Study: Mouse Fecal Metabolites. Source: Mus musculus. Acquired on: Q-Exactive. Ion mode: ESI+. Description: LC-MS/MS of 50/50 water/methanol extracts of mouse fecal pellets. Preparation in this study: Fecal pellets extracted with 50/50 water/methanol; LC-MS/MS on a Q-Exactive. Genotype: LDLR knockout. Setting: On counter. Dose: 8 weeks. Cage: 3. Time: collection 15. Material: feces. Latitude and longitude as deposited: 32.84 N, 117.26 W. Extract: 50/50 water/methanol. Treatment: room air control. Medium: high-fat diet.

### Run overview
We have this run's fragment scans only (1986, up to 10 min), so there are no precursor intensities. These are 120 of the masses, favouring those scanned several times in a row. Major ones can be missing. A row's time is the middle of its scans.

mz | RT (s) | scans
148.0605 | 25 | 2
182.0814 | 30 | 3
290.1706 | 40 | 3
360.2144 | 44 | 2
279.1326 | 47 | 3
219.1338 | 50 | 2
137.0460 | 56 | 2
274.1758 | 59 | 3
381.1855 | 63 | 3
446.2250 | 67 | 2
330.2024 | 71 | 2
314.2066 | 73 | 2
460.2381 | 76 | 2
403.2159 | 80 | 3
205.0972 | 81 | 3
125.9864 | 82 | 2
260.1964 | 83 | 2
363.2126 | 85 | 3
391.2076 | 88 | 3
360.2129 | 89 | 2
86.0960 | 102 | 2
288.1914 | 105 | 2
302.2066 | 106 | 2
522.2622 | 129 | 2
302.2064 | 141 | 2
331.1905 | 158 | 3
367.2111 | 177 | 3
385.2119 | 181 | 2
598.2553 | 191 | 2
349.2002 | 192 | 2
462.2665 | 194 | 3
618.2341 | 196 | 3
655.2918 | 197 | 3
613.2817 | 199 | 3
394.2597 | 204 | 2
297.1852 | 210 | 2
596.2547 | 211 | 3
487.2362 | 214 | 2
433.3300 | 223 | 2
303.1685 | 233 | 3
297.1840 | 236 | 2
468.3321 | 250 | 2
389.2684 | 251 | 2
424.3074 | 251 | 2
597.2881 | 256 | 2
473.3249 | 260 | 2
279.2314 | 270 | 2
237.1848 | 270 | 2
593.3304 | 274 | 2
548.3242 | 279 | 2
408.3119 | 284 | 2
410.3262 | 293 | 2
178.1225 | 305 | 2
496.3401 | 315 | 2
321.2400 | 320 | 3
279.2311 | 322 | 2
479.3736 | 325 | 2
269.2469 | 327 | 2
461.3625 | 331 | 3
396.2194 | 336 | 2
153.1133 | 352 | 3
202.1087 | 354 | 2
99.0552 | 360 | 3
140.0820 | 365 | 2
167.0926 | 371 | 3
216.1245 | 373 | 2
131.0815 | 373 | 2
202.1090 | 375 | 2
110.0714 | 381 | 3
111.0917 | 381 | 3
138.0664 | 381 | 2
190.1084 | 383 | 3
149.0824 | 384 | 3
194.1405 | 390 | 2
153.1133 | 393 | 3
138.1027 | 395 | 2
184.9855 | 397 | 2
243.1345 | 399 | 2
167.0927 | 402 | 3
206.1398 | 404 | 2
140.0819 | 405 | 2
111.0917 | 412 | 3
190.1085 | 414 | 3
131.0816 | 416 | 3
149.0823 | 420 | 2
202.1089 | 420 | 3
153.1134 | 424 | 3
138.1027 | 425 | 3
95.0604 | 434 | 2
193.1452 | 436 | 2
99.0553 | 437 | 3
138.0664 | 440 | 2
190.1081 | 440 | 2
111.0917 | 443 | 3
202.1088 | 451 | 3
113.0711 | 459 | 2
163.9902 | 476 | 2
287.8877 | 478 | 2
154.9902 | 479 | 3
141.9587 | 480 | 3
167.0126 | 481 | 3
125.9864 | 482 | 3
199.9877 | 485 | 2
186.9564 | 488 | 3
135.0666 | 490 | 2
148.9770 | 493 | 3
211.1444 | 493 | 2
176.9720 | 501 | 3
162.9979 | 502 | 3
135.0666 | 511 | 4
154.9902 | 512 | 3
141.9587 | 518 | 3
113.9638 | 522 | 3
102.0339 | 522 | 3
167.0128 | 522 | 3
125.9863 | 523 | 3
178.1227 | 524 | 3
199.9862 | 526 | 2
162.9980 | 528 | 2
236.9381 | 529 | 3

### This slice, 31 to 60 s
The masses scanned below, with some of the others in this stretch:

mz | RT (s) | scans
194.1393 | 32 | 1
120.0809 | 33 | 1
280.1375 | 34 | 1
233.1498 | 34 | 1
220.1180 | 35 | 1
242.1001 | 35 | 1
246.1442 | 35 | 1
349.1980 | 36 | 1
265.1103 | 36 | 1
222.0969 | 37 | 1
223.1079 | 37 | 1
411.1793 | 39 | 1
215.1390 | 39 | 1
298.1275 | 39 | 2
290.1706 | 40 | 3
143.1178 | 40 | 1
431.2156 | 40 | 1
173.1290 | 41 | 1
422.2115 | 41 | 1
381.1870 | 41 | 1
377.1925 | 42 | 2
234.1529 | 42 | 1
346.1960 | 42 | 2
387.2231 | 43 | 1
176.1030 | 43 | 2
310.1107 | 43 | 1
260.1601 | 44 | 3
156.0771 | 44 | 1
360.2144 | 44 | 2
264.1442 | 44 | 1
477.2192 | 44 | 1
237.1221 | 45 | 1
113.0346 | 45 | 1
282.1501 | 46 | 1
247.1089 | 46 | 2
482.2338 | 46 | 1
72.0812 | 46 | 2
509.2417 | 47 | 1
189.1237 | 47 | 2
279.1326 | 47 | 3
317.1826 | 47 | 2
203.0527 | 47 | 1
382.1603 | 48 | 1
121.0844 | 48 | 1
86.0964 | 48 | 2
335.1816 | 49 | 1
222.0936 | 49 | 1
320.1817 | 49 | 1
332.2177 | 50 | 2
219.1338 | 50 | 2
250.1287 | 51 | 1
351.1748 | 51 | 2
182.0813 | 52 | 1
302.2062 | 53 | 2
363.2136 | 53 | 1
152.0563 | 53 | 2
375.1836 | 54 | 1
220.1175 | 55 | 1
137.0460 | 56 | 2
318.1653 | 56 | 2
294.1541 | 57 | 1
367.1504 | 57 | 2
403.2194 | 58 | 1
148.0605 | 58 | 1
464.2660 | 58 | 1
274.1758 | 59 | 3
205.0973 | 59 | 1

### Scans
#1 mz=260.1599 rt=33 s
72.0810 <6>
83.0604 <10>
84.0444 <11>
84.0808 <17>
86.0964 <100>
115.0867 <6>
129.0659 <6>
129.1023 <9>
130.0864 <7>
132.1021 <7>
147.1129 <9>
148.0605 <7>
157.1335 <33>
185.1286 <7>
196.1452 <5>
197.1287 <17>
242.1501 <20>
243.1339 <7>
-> Likely formula C11H21N3O4 ([M+H]+, ion C11H22N3O4+).
Fragment ions:
m/z 72.0810 C4H10N+
m/z 83.0604 C4H7N2+
m/z 84.0444 C4H6NO+
m/z 84.0808 C5H10N+
m/z 86.0964 C5H12N+
m/z 115.0867 C5H11N2O+
m/z 129.0659 C5H9N2O2+
m/z 129.1023 C6H13N2O+
m/z 130.0864 C6H12NO2+
m/z 132.1021 C6H14NO2+
m/z 147.1129 C6H15N2O2+
m/z 148.0605 C5H10NO4+
m/z 157.1335 C8H17N2O+
m/z 185.1286 C9H17N2O2+ (C2H5NO2 lost)
m/z 196.1452 C10H18N3O+ (CH2O2 + H2O lost)
m/z 197.1287 C10H17N2O2+ (CH5NO2 lost)
m/z 242.1501 C11H20N3O3+ (H2O lost)
m/z 243.1339 C11H19N2O4+ (NH3 lost)

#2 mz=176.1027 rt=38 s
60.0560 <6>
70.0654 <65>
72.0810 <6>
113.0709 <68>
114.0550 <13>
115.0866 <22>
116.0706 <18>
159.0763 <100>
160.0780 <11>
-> [M+H]+ of Citrulline (C6H13N3O3); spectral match. NC(=O)NCCCC(N)C(=O)O. Belongs to Carboxylic acids and derivatives.
Fragment ions:
m/z 70.0654 C4H8N+
m/z 113.0709 C5H9N2O+ (CH5NO2 lost)
m/z 114.0550 C5H8NO2+ (CH6N2O lost)
m/z 115.0866 C5H11N2O+ (CH3NO2 lost)
m/z 116.0706 C5H10NO2+ from *CCCC(N)C(=O)O
m/z 159.0763 C6H11N2O3+ (NH3 lost)

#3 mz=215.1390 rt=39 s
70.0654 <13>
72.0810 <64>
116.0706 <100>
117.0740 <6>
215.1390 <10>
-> Valylproline, C10H18N2O3, [M+H]+, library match (level 2). SMILES CC(C)C(N)C(=O)N1CCCC1C(=O)O.
Fragment ions:
m/z 70.0654 C4H8N+ pyrrolinium (proline/pyrrolidine immonium)
m/z 72.0810 C4H10N+ valine immonium
m/z 116.0706 C5H10NO2+ from *N1CCCC1C(=O)O
m/z 215.1390 C10H19N2O3+ (precursor)

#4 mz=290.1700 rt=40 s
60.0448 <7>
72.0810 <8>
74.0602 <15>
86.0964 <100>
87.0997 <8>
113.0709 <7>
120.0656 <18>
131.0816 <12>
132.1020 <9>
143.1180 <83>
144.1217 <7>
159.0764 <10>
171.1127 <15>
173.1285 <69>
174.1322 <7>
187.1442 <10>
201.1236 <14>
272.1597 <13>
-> Likely formula C12H23N3O5 ([M+H]+, ion C12H24N3O5+). Class: Carboxylic acids and derivatives.
Fragment ions:
m/z 60.0448 C2H6NO+
m/z 72.0810 C4H10N+
m/z 74.0602 C3H8NO+
m/z 86.0964 C5H12N+
m/z 113.0709 C5H9N2O+
m/z 120.0656 C4H10NO3+
m/z 131.0816 C5H11N2O2+
m/z 132.1020 C6H14NO2+
m/z 143.1180 C7H15N2O+
m/z 159.0764 C6H11N2O3+
m/z 171.1127 C8H15N2O2+
m/z 173.1285 C8H17N2O2+
m/z 187.1442 C9H19N2O2+
m/z 201.1236 C9H17N2O3+ (C3H7NO2 lost)
m/z 272.1597 C12H22N3O4+ (H2O lost)
Candidates for C12H23N3O5 [M+H]+, with the chance of each:
0.08 Leu-Ser-Ala, CC(C)CC(N)C(=O)NC(CO)C(=O)NC(C)C(=O)O
0.07 Ser-Leu-Ala, CC(C)CC(NC(=O)C(N)CO)C(=O)NC(C)C(=O)O
0.06 Gly-Leu-Thr, CC(C)CC(NC(=O)CN)C(=O)NC(C(=O)O)C(C)O
0.79 other

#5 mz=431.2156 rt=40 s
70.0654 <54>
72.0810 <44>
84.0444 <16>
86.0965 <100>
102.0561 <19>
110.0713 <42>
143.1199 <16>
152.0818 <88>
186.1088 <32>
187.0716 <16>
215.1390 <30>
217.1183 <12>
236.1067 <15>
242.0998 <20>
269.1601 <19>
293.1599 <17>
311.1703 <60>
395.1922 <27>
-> Mass differences fit 2 H2O to 395.1922. Small ions: 102.0561 C4H8NO2+, 86.0965 C5H12N+, 84.0444 C4H6NO+, 72.0810 C4H10N+, 70.0654 C4H8N+. Possible markers: 86.0965 (leucine or isoleucine immonium), 84.0444 (glutamate or glutamine fragment), 70.0654 (proline immonium). No formula scored well. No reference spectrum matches.

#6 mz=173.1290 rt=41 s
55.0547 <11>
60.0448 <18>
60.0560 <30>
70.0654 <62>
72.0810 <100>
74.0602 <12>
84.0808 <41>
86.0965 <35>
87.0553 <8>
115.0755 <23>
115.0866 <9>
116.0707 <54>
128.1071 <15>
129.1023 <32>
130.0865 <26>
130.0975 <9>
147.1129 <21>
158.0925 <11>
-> Likely formula C8H16N2O2 ([M+H]+, ion C8H17N2O2+).
Fragment ions:
m/z 55.0547 C4H7+
m/z 60.0448 C2H6NO+
m/z 70.0654 C4H8N+
m/z 72.0810 C4H10N+
m/z 74.0602 C3H8NO+ (C5H9NO lost)
m/z 84.0808 C5H10N+ (C3H7NO2 lost)
m/z 86.0965 C5H12N+ (C3H5NO2 lost)
m/z 87.0553 C3H7N2O+ (C5H10O lost)
m/z 115.0755 C6H11O2+ (C2H6N2 lost)
m/z 115.0866 C5H11N2O+ (C3H6O lost)
m/z 116.0707 C5H10NO2+ (C3H7N lost)
m/z 128.1071 C7H14NO+ (CH3NO lost)
m/z 129.1023 C6H13N2O+ (C2H4O lost)
m/z 130.0865 C6H12NO2+ (C2H5N lost)
m/z 147.1129 C6H15N2O2+ (C2H2 lost)

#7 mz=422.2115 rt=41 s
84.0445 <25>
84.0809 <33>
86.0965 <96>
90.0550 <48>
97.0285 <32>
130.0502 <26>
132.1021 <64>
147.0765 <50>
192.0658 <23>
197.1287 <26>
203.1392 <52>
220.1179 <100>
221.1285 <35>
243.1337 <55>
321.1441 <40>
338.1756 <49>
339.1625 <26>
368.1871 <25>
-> Small ions: 130.0502 C5H8NO3+, 90.0550 C3H8NO2+, 86.0965 C5H12N+, 84.0809 C5H10N+, 84.0445 C4H6NO+. Possible markers: 86.0965 (leucine or isoleucine immonium), 84.0809 (lysine or pipecolate immonium), 84.0445 (glutamate or glutamine fragment). No formula scored well. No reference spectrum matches.

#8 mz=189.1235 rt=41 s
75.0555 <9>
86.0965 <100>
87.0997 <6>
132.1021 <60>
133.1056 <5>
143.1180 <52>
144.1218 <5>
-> Likely formula C8H16N2O3 ([M+H]+, ion C8H17N2O3+).
Fragment ions:
m/z 75.0555 C2H7N2O+
m/z 86.0965 C5H12N+
m/z 132.1021 C6H14NO2+ (C2H3NO lost)
m/z 143.1180 C7H15N2O+ (CH2O2 lost)
Candidates for C8H16N2O3 [M+H]+, with the chance of each:
0.15 Gly-Ile, CCC(C)C(NC(=O)CN)C(=O)O
0.12 Gly-Leu, CC(C)CC(NC(=O)CN)C(=O)O
0.73 other

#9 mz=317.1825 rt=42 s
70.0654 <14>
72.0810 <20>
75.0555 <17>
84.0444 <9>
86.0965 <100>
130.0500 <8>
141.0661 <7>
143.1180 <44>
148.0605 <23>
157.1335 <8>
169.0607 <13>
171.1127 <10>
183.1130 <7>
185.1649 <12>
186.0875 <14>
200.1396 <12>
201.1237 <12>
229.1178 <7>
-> Likely formula C13H24N4O5 ([M+H]+, ion C13H25N4O5+). Class: Carboxylic acids and derivatives.
Fragment ions:
m/z 70.0654 C4H8N+
m/z 72.0810 C4H10N+
m/z 75.0555 C2H7N2O+
m/z 84.0444 C4H6NO+
m/z 86.0965 C5H12N+
m/z 130.0500 C5H8NO3+
m/z 141.0661 C6H9N2O2+
m/z 143.1180 C7H15N2O+
m/z 148.0605 C5H10NO4+
m/z 157.1335 C8H17N2O+
m/z 169.0607 C7H9N2O3+
m/z 171.1127 C8H15N2O2+
m/z 183.1130 C9H15N2O2+
m/z 185.1649 C10H21N2O+
m/z 186.0875 C7H12N3O3+
m/z 200.1396 C9H18N3O2+
m/z 201.1237 C9H17N2O3+
m/z 229.1178 C10H17N2O4+ (C3H8N2O lost)

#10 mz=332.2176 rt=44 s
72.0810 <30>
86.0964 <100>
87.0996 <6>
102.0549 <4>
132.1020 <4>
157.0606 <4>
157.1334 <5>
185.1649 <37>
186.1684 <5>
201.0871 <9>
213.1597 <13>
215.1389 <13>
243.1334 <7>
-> Likely formula C15H29N3O5 ([M+H]+, ion C15H30N3O5+).
Fragment ions:
m/z 72.0810 C4H10N+
m/z 86.0964 C5H12N+
m/z 102.0549 C4H8NO2+
m/z 132.1020 C6H14NO2+
m/z 157.0606 C6H9N2O3+
m/z 157.1334 C8H17N2O+
m/z 185.1649 C10H21N2O+
m/z 201.0871 C8H13N2O4+
m/z 213.1597 C11H21N2O2+
m/z 215.1389 C10H19N2O3+
m/z 243.1334 C11H19N2O4+ (C4H11NO lost)

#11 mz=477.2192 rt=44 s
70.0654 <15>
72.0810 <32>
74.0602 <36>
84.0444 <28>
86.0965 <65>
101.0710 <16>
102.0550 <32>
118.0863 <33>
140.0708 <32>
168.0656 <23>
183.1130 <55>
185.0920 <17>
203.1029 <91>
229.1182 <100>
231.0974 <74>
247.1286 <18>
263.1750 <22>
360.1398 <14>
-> Likely formula C19H32N4O10 ([M+H]+, ion C19H33N4O10+). Class: Polypeptides.
Fragment ions:
m/z 70.0654 C4H8N+
m/z 72.0810 C4H10N+
m/z 74.0602 C3H8NO+
m/z 84.0444 C4H6NO+
m/z 86.0965 C5H12N+
m/z 101.0710 C4H9N2O+
m/z 102.0550 C4H8NO2+
m/z 118.0863 C5H12NO2+
m/z 140.0708 C7H10NO2+
m/z 168.0656 C8H10NO3+
m/z 183.1130 C9H15N2O2+
m/z 185.0920 C8H13N2O3+
m/z 203.1029 C8H15N2O4+
m/z 229.1182 C10H17N2O4+
m/z 231.0974 C9H15N2O5+
m/z 247.1286 C10H19N2O5+
m/z 263.1750 C15H23N2O2+
m/z 360.1398 C14H22N3O8+
Candidates for C19H32N4O10 [M+H]+, with the chance of each:
0.14 CC(C)C(NC(=O)C(CCC(=O)O)NC(=O)C(CCC(=O)O)NC(=O)C(N)C(C)O)C(=O)O (in silico)
0.86 other

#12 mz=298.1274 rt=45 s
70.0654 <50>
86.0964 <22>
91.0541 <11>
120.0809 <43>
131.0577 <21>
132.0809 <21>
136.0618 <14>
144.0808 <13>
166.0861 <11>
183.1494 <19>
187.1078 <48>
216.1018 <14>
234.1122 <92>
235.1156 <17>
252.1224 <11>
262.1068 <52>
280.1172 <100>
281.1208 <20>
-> Likely formula C14H19NO6 ([M+H]+, ion C14H20NO6+). Class: Carboxylic acids and derivatives.
Fragment ions:
m/z 70.0654 C4H8N+
m/z 86.0964 C5H12N+
m/z 91.0541 C7H7+
m/z 120.0809 C8H10N+
m/z 132.0809 C9H10N+
m/z 136.0618 C4H10NO4+
m/z 144.0808 C10H10N+
m/z 166.0861 C9H12NO2+
m/z 216.1018 C13H14NO2+
m/z 234.1122 C13H16NO3+ (CH2O2 + H2O lost)
m/z 252.1224 C13H18NO4+ (CH2O2 lost)
m/z 262.1068 C14H16NO4+ (2 H2O lost)
m/z 280.1172 C14H18NO5+ (H2O lost)
Candidates for C14H19NO6 [M+H]+, with the chance of each:
0.24 O=C(O)C(Cc1ccccc1)NCC1(O)OCC(O)C1O
0.19 O=C(O)C(Cc1ccccc1)NCC(=O)C(O)C(O)CO
0.57 other

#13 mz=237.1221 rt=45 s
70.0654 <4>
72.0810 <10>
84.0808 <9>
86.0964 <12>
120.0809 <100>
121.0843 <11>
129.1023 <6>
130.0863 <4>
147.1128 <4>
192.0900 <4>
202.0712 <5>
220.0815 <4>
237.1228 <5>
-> Likely formula C12H16N2O3 ([M+H]+, ion C12H17N2O3+). Class: Carboxylic acids and derivatives.
Fragment ions:
m/z 70.0654 C4H8N+
m/z 72.0810 C4H10N+
m/z 84.0808 C5H10N+
m/z 86.0964 C5H12N+
m/z 120.0809 C8H10N+
m/z 129.1023 C6H13N2O+
m/z 130.0863 C6H12NO2+
m/z 237.1228 C12H17N2O3+ (precursor)

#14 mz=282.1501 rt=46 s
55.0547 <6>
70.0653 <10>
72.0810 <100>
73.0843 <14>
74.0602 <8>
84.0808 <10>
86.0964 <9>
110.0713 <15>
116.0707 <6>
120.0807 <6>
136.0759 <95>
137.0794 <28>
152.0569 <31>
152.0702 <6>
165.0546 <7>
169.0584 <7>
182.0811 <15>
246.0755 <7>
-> Small ions: 120.0807 C8H10N+, 116.0707 C5H10NO2+, 86.0964 C5H12N+, 84.0808 C5H10N+, 74.0602 C3H8NO+, 72.0810 C4H10N+, 70.0653 C4H8N+, 55.0547 C4H7+. No formula scored well. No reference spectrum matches.

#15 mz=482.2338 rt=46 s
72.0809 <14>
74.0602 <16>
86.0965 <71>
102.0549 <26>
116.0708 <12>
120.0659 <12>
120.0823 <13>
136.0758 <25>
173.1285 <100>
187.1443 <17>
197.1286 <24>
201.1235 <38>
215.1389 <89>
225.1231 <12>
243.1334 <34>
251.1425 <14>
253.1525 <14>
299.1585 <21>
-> Ion formula probably C19H36N3O11+.
Fragment ions:
m/z 72.0809 C4H10N+
m/z 74.0602 C3H8NO+
m/z 86.0965 C5H12N+
m/z 102.0549 C4H8NO2+
m/z 116.0708 C5H10NO2+
m/z 120.0659 C4H10NO3+
m/z 136.0758 C8H10NO+
m/z 173.1285 C8H17N2O2+
m/z 187.1443 C9H19N2O2+
m/z 197.1286 C10H17N2O2+
m/z 201.1235 C9H17N2O3+
m/z 215.1389 C10H19N2O3+
m/z 225.1231 C11H17N2O3+
m/z 243.1334 C11H19N2O4+
m/z 251.1425 C18H19O+
m/z 299.1585 C14H23N2O5+

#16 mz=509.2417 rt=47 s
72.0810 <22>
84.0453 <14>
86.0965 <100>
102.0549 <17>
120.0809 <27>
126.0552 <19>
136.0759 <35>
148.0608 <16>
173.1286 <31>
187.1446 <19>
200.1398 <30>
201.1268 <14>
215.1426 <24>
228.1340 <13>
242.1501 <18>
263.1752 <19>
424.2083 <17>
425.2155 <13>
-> Small ions: 120.0809 C8H10N+, 102.0549 C4H8NO2+, 86.0965 C5H12N+, 84.0453 C4H6NO+, 72.0810 C4H10N+. Possible markers: 120.0809 (phenylalanine immonium), 86.0965 (leucine or isoleucine immonium). No formula scored well. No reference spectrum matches.

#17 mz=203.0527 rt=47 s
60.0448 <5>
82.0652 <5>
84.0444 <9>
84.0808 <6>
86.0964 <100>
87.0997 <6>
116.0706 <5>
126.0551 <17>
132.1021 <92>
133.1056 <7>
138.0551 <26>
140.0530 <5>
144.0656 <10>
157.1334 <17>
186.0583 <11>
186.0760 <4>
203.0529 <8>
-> Small ions: 84.0444 C4H6NO+. No formula scored well. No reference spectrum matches.

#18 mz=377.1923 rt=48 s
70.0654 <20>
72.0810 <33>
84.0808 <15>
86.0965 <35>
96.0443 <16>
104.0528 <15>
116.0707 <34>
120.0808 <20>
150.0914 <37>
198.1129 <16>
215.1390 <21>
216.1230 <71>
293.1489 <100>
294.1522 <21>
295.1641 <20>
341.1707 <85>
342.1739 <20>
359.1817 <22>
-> Likely formula C16H28N2O8 ([M+H]+, ion C16H29N2O8+). Class: Carboxylic acids and derivatives.
Fragment ions:
m/z 70.0654 C4H8N+
m/z 72.0810 C4H10N+
m/z 84.0808 C5H10N+
m/z 86.0965 C5H12N+
m/z 96.0443 C5H6NO+
m/z 116.0707 C5H10NO2+
m/z 120.0808 C8H10N+
m/z 150.0914 C9H12NO+
m/z 198.1129 C10H16NO3+
m/z 215.1390 C10H19N2O3+
m/z 216.1230 C10H18NO4+
m/z 293.1489 C15H21N2O4+
m/z 295.1641 C15H23N2O4+
m/z 341.1707 C16H25N2O6+ (2 H2O lost)
m/z 359.1817 C16H27N2O7+ (H2O lost)

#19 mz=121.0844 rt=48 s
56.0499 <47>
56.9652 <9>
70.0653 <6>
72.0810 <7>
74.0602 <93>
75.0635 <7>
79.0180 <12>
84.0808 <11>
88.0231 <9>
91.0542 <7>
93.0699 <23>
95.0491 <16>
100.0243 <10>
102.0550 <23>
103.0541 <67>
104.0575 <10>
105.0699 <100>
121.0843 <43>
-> Ion formula probably C8H10N+. The selected precursor is its M+1 isotope peak.

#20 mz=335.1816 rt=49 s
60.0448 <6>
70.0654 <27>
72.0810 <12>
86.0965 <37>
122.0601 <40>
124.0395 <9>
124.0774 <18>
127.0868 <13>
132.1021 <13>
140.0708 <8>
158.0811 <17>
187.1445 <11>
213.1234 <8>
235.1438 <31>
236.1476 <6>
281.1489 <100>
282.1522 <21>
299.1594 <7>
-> Likely formula C14H26N2O7 ([M+H]+, ion C14H27N2O7+).
Fragment ions:
m/z 60.0448 C2H6NO+
m/z 70.0654 C4H8N+
m/z 72.0810 C4H10N+
m/z 86.0965 C5H12N+
m/z 122.0601 C7H8NO+
m/z 124.0395 C6H6NO2+
m/z 127.0868 C6H11N2O+
m/z 132.1021 C6H14NO2+
m/z 140.0708 C7H10NO2+
m/z 158.0811 C7H12NO3+
m/z 187.1445 C9H19N2O2+
m/z 213.1234 C10H17N2O3+
m/z 235.1438 C13H19N2O2+
m/z 281.1489 C14H21N2O4+ (3 H2O lost)
m/z 299.1594 C14H23N2O5+ (2 H2O lost)

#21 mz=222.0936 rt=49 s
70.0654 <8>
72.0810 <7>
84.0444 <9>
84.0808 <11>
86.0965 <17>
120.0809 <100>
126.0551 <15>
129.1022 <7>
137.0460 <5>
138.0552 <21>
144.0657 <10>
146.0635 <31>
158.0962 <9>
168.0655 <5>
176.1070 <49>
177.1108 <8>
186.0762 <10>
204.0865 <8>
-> Small ions: 158.0962 C11H12N+, 120.0809 C8H10N+, 84.0808 C5H10N+, 84.0444 C4H6NO+, 72.0810 C4H10N+, 70.0654 C4H8N+. Possible markers: 120.0809 (phenylalanine immonium). Formula candidates: C12H16NOS+, score 0.30. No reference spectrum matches.

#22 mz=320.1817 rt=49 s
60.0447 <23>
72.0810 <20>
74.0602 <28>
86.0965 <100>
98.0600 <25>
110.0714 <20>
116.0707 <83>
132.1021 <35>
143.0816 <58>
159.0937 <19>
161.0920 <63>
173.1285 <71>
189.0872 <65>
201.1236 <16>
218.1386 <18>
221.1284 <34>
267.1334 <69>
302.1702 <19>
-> Likely formula C13H25N3O6 ([M+H]+, ion C13H26N3O6+). Class: Carboxylic acids and derivatives.
Fragment ions:
m/z 60.0447 C2H6NO+
m/z 72.0810 C4H10N+
m/z 74.0602 C3H8NO+
m/z 86.0965 C5H12N+
m/z 98.0600 C5H8NO+
m/z 110.0714 C5H8N3+
m/z 116.0707 C5H10NO2+
m/z 132.1021 C6H14NO2+
m/z 143.0816 C6H11N2O2+
m/z 161.0920 C6H13N2O3+
m/z 173.1285 C8H17N2O2+
m/z 189.0872 C7H13N2O4+
m/z 201.1236 C9H17N2O3+
m/z 218.1386 C10H20NO4+
m/z 221.1284 C12H17N2O2+
m/z 267.1334 C13H19N2O4+ (2 H2O + NH3 lost)
m/z 302.1702 C13H24N3O5+ (H2O lost)
Candidates for C13H25N3O6 [M+H]+, with the chance of each:
0.08 Ser-Thr-Ile, CCC(C)C(NC(=O)C(NC(=O)C(N)CO)C(C)O)C(=O)O
0.06 Ser-Thr-Leu, CC(C)CC(NC(=O)C(NC(=O)C(N)CO)C(C)O)C(=O)O
0.86 other

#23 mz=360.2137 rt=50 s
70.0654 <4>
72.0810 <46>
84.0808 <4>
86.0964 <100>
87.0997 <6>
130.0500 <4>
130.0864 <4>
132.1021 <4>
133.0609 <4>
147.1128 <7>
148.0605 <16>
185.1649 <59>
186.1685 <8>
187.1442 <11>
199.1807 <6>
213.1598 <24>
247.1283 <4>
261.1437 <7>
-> [M+H]+ of C16H29N3O6; a weak lead is Leu-Val-Glu, CC(C)CC(N)C(=O)NC(C(=O)NC(CCC(=O)O)C(=O)O)C(C)C or something close to it. Class: Polypeptides.
Fragment ions:
m/z 70.0654 C4H8N+
m/z 72.0810 C4H10N+
m/z 84.0808 C5H10N+
m/z 86.0964 C5H12N+
m/z 130.0500 C5H8NO3+
m/z 130.0864 C6H12NO2+
m/z 132.1021 C6H14NO2+
m/z 133.0609 C4H9N2O3+
m/z 147.1128 C6H15N2O2+
m/z 148.0605 C5H10NO4+
m/z 185.1649 C10H21N2O+
m/z 187.1442 C9H19N2O2+
m/z 199.1807 C11H23N2O+
m/z 213.1598 C11H21N2O2+
m/z 247.1283 C10H19N2O5+
m/z 261.1437 C11H21N2O5+ (C5H9NO lost)
Candidates for C16H29N3O6 [M+H]+, with the chance of each:
0.08 Leu-Val-Glu, CC(C)CC(N)C(=O)NC(C(=O)NC(CCC(=O)O)C(=O)O)C(C)C
0.06 Val-Leu-Glu, CC(C)CC(NC(=O)C(N)C(C)C)C(=O)NC(CCC(=O)O)C(=O)O
0.86 other

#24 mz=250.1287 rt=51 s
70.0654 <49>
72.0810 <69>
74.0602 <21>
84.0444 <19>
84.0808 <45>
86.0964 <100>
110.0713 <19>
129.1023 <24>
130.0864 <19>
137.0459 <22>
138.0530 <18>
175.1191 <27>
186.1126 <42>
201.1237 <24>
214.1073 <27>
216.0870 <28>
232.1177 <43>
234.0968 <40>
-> Likely formula C10H19NO6 ([M+H]+, ion C10H20NO6+).
Fragment ions:
m/z 70.0654 C4H8N+
m/z 72.0810 C4H10N+
m/z 74.0602 C3H8NO+
m/z 84.0444 C4H6NO+
m/z 84.0808 C5H10N+
m/z 86.0964 C5H12N+
m/z 130.0864 C6H12NO2+
m/z 137.0459 C4H9O5+
m/z 186.1126 C9H16NO3+ (CH2O2 + H2O lost)
m/z 214.1073 C10H16NO4+ (2 H2O lost)
m/z 216.0870 C9H14NO5+
m/z 232.1177 C10H18NO5+ (H2O lost)
m/z 234.0968 C9H16NO6+ (CH4 lost)
Candidates for C10H19NO6 [M+H]+, with the chance of each:
0.08 CC(C)C(NCC(=O)C(O)C(O)CO)C(=O)O
0.05 Conagenin, CC(O)C(C)C(O)C(=O)NC(C)(CO)C(=O)O
0.87 other

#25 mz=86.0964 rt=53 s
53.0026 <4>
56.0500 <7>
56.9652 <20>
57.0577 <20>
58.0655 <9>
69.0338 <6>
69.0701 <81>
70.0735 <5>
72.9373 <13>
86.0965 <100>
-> Likely formula C5H11N ([M+H]+, ion C5H12N+). This scan alone may not settle the call.
Fragment ions:
m/z 56.0500 C3H6N+ (C2H6 lost)
m/z 58.0655 C3H8N+ (C2H4 lost)
m/z 69.0701 C5H9+ (NH3 lost)
m/z 86.0965 C5H12N+ (precursor)
Candidates for C5H11N [M+H]+, with the chance of each:
0.14 Piperidine, C1CCNCC1
0.06 pentan-2-imine, CCCC(C)=N
0.80 other

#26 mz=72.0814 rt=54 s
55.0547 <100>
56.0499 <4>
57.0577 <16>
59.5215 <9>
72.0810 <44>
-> The ion is C4H10N+. Possibly formed in the source.
Fragment ions:
m/z 55.0547 C4H7+ (NH3 lost)
m/z 56.0499 C3H6N+ (CH4 lost)
m/z 72.0810 C4H10N+ (precursor)

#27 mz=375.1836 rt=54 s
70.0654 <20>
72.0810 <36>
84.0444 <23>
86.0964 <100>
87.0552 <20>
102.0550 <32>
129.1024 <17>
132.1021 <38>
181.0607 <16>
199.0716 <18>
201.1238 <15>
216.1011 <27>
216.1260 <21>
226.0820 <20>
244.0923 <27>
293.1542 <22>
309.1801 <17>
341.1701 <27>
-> Likely formula C15H26N4O7 ([M+H]+, ion C15H27N4O7+).
Fragment ions:
m/z 70.0654 C4H8N+
m/z 72.0810 C4H10N+
m/z 84.0444 C4H6NO+
m/z 86.0964 C5H12N+
m/z 87.0552 C3H7N2O+
m/z 102.0550 C4H8NO2+
m/z 129.1024 C6H13N2O+
m/z 132.1021 C6H14NO2+
m/z 181.0607 C8H9N2O3+
m/z 199.0716 C8H11N2O4+
m/z 201.1238 C9H17N2O3+
m/z 216.1011 C13H14NO2+
m/z 226.0820 C9H12N3O4+
m/z 244.0923 C9H14N3O5+
Candidates for C15H26N4O7 [M+H]+, with the chance of each:
0.06 Glu-Asn-Ile, CCC(C)C(NC(=O)C(CC(N)=O)NC(=O)C(N)CCC(=O)O)C(=O)O
0.04 Gln-Asp-Ile, CCC(C)C(NC(=O)C(CC(=O)O)NC(=O)C(N)CCC(N)=O)C(=O)O
0.90 other

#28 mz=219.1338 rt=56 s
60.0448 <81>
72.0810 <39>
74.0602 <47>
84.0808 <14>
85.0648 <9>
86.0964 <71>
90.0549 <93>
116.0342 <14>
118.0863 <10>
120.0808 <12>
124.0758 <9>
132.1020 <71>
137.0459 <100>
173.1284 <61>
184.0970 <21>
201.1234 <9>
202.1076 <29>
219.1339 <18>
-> The ion is C9H19N2O4+. Class: Carboxylic acids and derivatives.
Fragment ions:
m/z 60.0448 C2H6NO+
m/z 72.0810 C4H10N+
m/z 74.0602 C3H8NO+
m/z 84.0808 C5H10N+
m/z 85.0648 C5H9O+
m/z 86.0964 C5H12N+
m/z 90.0549 C3H8NO2+
m/z 116.0342 C4H6NO3+
m/z 118.0863 C5H12NO2+
m/z 120.0808 C8H10N+
m/z 124.0758 C7H10NO+
m/z 132.1020 C6H14NO2+ (C3H5NO2 lost)
m/z 173.1284 C8H17N2O2+ (CH2O2 lost)
m/z 184.0970 C9H14NO3+ (H2O + NH3 lost)
m/z 201.1234 C9H17N2O3+ (H2O lost)
m/z 202.1076 C9H16NO4+ (NH3 lost)
m/z 219.1339 C9H19N2O4+ (precursor)

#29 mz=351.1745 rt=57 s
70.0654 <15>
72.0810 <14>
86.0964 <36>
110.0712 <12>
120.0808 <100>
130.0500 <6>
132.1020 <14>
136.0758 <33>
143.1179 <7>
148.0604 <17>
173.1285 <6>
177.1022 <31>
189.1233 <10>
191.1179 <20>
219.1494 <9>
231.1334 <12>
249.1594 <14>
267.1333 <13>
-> Likely formula C14H26N2O8 ([M+H]+, ion C14H27N2O8+).
Fragment ions:
m/z 70.0654 C4H8N+
m/z 72.0810 C4H10N+
m/z 86.0964 C5H12N+
m/z 120.0808 C8H10N+
m/z 130.0500 C5H8NO3+
m/z 132.1020 C6H14NO2+
m/z 136.0758 C8H10NO+
m/z 143.1179 C7H15N2O+
m/z 148.0604 C5H10NO4+
m/z 173.1285 C8H17N2O2+
m/z 177.1022 C10H13N2O+
m/z 189.1233 C8H17N2O3+
m/z 191.1179 C11H15N2O+
m/z 219.1494 C13H19N2O+
m/z 231.1334 C10H19N2O4+
m/z 267.1333 C13H19N2O4+

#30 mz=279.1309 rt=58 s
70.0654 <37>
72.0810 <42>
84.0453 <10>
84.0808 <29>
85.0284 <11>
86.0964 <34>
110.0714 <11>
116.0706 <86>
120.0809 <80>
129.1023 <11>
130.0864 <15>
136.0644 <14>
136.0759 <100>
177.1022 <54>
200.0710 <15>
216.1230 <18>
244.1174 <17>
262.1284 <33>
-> Ion formula probably C12H20N2NaO4+. This ion alone may not settle the call.
Fragment ions:
m/z 70.0654 C4H8N+
m/z 72.0810 C4H10N+
m/z 84.0453 C4H6NO+
m/z 84.0808 C5H10N+
m/z 85.0284 C4H5O2+
m/z 86.0964 C5H12N+
m/z 116.0706 C5H10NO2+
m/z 120.0809 C8H10N+
m/z 129.1023 C6H13N2O+
m/z 130.0864 C6H12NO2+
m/z 136.0759 C8H10NO+
m/z 177.1022 C10H13N2O+
m/z 216.1230 C10H18NO4+ (C2H2NNa lost)

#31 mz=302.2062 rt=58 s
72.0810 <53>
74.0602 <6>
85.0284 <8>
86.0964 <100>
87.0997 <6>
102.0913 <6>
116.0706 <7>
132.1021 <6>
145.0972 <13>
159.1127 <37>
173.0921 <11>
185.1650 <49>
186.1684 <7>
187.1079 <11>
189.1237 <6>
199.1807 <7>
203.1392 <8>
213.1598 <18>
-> [M+H]+ of C14H27N3O4; a weak lead is Val-Ala-Ile, CCC(C)C(NC(=O)C(C)NC(=O)C(N)C(C)C)C(=O)O or something close to it. Class: Polypeptides.
Fragment ions:
m/z 72.0810 C4H10N+
m/z 74.0602 C3H8NO+
m/z 85.0284 C4H5O2+
m/z 86.0964 C5H12N+
m/z 102.0913 C5H12NO+
m/z 116.0706 C5H10NO2+
m/z 132.1021 C6H14NO2+
m/z 145.0972 C6H13N2O2+
m/z 159.1127 C7H15N2O2+
m/z 173.0921 C7H13N2O3+
m/z 185.1650 C10H21N2O+
m/z 187.1079 C8H15N2O3+
m/z 189.1237 C8H17N2O3+
m/z 199.1807 C11H23N2O+
m/z 203.1392 C9H19N2O3+ (C5H9NO lost)
m/z 213.1598 C11H21N2O2+ (C3H7NO2 lost)

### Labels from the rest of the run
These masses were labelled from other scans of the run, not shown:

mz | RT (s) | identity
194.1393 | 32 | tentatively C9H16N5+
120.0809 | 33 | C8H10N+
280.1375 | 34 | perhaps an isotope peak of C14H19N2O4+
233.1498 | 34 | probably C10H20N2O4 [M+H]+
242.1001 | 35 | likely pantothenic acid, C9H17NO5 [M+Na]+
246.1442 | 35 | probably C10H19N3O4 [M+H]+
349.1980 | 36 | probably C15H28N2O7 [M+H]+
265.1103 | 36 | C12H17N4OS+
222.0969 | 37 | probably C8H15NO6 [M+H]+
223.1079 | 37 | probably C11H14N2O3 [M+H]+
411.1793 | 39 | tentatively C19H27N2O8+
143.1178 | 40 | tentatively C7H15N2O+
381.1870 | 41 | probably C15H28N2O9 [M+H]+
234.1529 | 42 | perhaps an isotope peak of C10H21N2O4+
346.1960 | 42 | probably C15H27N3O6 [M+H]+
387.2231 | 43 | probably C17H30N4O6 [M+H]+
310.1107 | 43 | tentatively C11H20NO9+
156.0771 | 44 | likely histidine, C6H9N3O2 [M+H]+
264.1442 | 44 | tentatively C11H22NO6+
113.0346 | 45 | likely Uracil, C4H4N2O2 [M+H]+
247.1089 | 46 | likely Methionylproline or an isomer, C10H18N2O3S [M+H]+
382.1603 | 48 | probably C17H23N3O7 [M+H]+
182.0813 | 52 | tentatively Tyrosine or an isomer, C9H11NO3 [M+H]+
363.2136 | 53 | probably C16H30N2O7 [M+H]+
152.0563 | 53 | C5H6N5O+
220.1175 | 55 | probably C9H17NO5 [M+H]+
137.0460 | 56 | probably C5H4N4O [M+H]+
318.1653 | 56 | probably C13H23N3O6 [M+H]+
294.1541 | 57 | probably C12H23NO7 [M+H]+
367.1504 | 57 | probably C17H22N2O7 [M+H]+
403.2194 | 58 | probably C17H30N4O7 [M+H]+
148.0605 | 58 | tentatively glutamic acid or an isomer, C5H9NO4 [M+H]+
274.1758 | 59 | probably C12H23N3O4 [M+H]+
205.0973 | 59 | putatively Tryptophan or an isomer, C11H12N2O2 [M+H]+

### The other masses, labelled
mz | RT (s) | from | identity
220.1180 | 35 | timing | probably [M+H]+ of the molecule that gives 242.1001 (likely pantothenic acid)
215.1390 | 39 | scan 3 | putatively Valylproline, C10H18N2O3 [M+H]+
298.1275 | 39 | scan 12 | probably C14H19NO6 [M+H]+
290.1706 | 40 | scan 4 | probably C12H23N3O5 [M+H]+
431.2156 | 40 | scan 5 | unknown
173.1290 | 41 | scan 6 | probably C8H16N2O2 [M+H]+
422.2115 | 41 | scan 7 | unknown
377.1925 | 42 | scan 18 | probably C16H28N2O8 [M+H]+
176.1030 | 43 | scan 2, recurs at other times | putatively Citrulline, C6H13N3O3 [M+H]+ (perhaps background, or a peak's tail)
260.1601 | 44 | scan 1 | probably C11H21N3O4 [M+H]+
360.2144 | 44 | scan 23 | tentatively Leu-Val-Glu or an isomer, C16H29N3O6 [M+H]+
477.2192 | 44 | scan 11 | probably C19H32N4O10 [M+H]+
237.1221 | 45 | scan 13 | probably C12H16N2O3 [M+H]+
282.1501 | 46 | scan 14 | unknown
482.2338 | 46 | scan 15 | tentatively C19H36N3O11+
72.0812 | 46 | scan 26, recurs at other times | C4H10N+ (perhaps background, or a peak's tail)
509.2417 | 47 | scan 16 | unknown
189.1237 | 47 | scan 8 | probably C8H16N2O3 [M+H]+
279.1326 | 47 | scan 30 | tentatively C12H20N2NaO4+
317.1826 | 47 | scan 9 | probably C13H24N4O5 [M+H]+
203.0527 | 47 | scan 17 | unknown
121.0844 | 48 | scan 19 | perhaps an isotope peak of C8H10N+
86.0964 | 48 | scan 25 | probably C5H11N [M+H]+
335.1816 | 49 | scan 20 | probably C14H26N2O7 [M+H]+
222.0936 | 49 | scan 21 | unknown
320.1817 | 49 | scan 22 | probably C13H25N3O6 [M+H]+
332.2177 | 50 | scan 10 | probably C15H29N3O5 [M+H]+
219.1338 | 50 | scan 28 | C9H19N2O4+
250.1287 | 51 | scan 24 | probably C10H19NO6 [M+H]+
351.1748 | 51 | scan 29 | probably C14H26N2O8 [M+H]+
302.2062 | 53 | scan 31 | tentatively Val-Ala-Ile or an isomer, C14H27N3O4 [M+H]+
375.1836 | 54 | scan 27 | probably C15H26N4O7 [M+H]+
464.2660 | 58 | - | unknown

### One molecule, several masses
- At 35 s, 2 masses probably come from one molecule, likely pantothenic acid (C9H17NO5): 242.1001 [M+Na]+ and 220.1180 [M+H]+.